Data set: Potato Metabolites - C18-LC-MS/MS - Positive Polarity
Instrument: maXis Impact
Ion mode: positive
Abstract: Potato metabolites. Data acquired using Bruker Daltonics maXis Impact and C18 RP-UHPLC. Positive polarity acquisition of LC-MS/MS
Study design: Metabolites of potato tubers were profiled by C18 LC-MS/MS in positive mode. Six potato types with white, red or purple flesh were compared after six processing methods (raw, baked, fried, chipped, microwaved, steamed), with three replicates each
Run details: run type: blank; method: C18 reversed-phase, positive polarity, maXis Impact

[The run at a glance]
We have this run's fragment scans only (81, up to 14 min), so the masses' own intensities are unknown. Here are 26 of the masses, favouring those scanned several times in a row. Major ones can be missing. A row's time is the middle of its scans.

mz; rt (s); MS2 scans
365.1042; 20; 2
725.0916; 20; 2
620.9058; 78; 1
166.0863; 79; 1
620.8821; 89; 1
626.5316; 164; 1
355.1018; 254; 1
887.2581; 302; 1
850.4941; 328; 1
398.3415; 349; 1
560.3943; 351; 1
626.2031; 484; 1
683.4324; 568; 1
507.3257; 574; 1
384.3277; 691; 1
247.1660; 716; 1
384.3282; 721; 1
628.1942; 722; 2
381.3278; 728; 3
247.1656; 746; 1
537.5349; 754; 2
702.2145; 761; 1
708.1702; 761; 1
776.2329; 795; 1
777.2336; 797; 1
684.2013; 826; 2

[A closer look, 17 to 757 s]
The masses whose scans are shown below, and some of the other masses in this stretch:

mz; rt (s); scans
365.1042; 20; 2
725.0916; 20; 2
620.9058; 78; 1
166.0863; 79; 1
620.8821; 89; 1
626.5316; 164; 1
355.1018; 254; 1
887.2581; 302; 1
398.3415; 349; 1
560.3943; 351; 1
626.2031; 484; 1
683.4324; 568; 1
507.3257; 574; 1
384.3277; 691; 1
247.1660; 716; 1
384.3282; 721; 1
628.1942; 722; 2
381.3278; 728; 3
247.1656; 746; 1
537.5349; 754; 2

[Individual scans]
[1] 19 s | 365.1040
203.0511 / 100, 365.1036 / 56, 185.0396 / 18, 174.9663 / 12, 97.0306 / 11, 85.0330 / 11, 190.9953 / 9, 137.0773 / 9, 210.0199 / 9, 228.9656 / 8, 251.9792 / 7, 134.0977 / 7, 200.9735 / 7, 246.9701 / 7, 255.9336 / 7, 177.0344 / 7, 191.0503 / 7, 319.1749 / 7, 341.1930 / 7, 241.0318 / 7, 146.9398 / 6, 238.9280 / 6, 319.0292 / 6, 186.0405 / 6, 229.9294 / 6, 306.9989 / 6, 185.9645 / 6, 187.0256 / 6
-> Tentative composition C12H22NaO11+. (p = 0.83) Likely class: Organooxygen compounds. This scan alone may not settle the call.

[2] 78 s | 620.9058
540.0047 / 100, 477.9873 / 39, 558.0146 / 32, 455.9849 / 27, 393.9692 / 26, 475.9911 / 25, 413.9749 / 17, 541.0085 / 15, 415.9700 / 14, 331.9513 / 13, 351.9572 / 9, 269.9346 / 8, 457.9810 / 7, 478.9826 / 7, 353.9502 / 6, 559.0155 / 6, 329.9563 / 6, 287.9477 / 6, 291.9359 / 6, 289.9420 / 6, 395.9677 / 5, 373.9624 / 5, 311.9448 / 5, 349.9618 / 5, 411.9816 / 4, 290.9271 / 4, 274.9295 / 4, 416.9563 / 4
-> Likely inorganic or metal-containing ion. (p = 0.80)

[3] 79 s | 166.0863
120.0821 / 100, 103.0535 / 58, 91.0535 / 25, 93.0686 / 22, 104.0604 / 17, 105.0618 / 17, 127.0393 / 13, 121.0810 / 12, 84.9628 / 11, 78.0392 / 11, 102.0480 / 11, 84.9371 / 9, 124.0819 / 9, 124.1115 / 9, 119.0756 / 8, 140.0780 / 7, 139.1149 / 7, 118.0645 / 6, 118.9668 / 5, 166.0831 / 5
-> The ion is C9H12NO2+. This scan alone may not settle the call.

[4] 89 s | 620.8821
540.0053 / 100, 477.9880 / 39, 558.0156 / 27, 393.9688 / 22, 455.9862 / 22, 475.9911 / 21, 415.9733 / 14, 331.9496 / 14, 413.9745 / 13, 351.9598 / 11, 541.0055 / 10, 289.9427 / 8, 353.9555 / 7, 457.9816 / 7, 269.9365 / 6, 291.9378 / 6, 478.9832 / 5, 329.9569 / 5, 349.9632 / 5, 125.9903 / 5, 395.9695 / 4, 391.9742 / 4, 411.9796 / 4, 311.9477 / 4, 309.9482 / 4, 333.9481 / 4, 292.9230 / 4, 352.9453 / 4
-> Likely inorganic or metal-containing ion. (p = 0.80)

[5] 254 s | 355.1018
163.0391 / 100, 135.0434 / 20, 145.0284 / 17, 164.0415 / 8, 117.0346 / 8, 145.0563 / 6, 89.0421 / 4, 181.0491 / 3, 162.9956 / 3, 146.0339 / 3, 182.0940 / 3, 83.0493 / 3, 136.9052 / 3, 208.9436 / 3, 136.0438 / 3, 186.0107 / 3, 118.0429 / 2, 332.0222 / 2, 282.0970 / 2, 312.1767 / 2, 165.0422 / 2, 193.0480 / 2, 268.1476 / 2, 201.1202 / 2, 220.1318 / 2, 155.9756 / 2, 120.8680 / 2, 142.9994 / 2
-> Likely Chlorogenic Acid, O=C(C=Cc1ccc(O)c(O)c1)OC1CC(O)(C(=O)O)CC(O)C1O (C16H18O9, [M+H]+). (p = 0.84). Likely class: Cinnamic acids and derivatives.
Structure candidates for C16H18O9 [M+H]+, most likely first:
Chlorogenic Acid, O=C(C=Cc1ccc(O)c(O)c1)OC1CC(O)(C(=O)O)CC(O)C1O 0.84
Cryptochlorogenic acid, O=C(C=Cc1ccc(O)c(O)c1)OC1C(O)CC(O)(C(=O)O)CC1O 0.04
other 0.12

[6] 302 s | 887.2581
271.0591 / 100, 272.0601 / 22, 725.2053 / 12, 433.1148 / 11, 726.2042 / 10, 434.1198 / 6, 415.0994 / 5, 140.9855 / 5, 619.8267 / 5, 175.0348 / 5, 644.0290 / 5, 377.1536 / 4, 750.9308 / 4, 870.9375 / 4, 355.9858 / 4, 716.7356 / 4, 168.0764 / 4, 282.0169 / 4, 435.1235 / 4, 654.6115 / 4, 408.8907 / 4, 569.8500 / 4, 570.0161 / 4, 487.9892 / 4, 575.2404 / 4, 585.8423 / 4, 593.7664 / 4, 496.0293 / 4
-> Tentatively Pelargonidin 3-(4'''-p-coumarylrutinoside)-5-glucoside, CC1OC(OCC2OC(Oc3cc4c(OC5OC(CO)C(O)C(O)C5O)cc(O)cc4[o+]c3-c3ccc(O)cc3)C(O)C(O)C2O)C(O)C(O)C1OC(=O)C=Cc1ccc(O)cc1 or a related isomer (C42H47O21, [M]+). (p = 0.51).
Structure candidates, most likely first:
Pelargonidin 3-(4'''-p-coumarylrutinoside)-5-glucoside, CC1OC(OCC2OC(Oc3cc4c(OC5OC(CO)C(O)C(O)C5O)cc(O)cc4[o+]c3-c3ccc(O)cc3)C(O)C(O)C2O)C(O)C(O)C1OC(=O)C=Cc1ccc(O)cc1 as [M]+ 0.20
CC1OC(OCC2OC(Oc3cc4c(OC5OC(CO)C(O)C(O)C5O)cc(=O)cc-4oc3-c3ccc(O)cc3)C(O)C(OC(=O)C=Cc3ccc(O)cc3)C2O)C(O)C(O)C1O as [M+H]+ 0.04
other 0.76

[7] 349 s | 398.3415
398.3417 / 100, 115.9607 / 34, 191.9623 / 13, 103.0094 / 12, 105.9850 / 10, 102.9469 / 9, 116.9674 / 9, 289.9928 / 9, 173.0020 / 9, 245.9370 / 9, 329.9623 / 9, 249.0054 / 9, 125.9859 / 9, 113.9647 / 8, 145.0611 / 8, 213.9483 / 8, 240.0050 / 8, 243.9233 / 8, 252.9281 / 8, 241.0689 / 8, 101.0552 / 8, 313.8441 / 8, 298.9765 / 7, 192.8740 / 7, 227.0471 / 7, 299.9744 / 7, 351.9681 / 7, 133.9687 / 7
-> Tentative composition C27H44NO+.

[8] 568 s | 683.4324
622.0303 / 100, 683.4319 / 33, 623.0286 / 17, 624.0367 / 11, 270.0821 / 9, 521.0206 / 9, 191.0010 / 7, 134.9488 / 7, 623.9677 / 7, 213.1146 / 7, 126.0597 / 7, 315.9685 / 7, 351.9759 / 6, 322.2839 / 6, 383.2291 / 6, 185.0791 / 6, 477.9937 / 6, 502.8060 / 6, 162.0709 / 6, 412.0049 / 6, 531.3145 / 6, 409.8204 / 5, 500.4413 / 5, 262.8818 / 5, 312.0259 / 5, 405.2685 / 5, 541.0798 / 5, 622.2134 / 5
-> The ion is C35H64NaO11+. Another ion of the same compound would help confirm this. Much of the strong signal is not assigned to this ion.

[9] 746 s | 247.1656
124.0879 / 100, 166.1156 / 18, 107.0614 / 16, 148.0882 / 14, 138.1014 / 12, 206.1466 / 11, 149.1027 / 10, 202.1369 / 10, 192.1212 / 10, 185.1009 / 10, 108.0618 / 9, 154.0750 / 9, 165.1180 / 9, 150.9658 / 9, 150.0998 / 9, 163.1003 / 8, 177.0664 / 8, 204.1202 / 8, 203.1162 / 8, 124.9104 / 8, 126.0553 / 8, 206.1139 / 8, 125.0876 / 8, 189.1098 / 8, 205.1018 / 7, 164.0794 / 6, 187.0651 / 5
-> Tentative composition C12H19N6+. (p = 0.84)

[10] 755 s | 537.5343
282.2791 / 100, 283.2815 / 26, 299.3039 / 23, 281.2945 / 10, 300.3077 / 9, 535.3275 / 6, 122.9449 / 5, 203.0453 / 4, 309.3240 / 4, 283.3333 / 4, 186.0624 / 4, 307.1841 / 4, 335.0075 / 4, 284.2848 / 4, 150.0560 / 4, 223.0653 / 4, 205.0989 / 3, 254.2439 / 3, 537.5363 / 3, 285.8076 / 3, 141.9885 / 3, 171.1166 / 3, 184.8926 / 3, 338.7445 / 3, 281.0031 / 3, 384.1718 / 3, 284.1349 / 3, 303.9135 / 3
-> C34H69N2O2+; most likely C34H68N2O2 as [M+H]+. No structure assigned. This scan alone may not settle the call. (p = 0.73).
Structure candidates for C34H68N2O2 [M+H]+, most likely first:
N-[2-(hexadecanoylamino)ethyl]hexadecanamide, CCCCCCCCCCCCCCCC(=O)NCCNC(=O)CCCCCCCCCCCCCCC 0.27
2-hexyl-N-[2-(2-hexyldecanoylamino)ethyl]decanamide, CCCCCCCCC(CCCCCC)C(=O)NCCNC(=O)C(CCCCCC)CCCCCCCC 0.03
other 0.70

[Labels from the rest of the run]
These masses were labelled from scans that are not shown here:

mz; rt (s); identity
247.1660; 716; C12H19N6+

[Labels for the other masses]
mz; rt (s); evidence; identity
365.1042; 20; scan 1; tentatively C12H22NaO11+
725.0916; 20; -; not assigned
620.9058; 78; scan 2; probably an inorganic or metal-containing ion
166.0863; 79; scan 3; probably C9H12NO2+
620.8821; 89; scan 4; probably an inorganic or metal-containing ion
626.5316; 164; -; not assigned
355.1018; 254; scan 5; likely Chlorogenic Acid, C16H18O9 [M+H]+
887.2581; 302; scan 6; tentatively Pelargonidin 3-(4'''-p-coumarylrutinoside)-5-glucoside or an isomer, C42H47O21 [M]+
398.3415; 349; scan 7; tentatively C27H44NO+
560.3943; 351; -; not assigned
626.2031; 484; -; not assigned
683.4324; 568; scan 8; probably C35H64NaO11+ (the spectrum may be mixed)
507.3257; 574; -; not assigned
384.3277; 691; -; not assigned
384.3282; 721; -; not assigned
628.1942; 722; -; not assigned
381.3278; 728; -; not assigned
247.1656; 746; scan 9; tentatively C12H19N6+
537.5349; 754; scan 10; probably C34H68N2O2 [M+H]+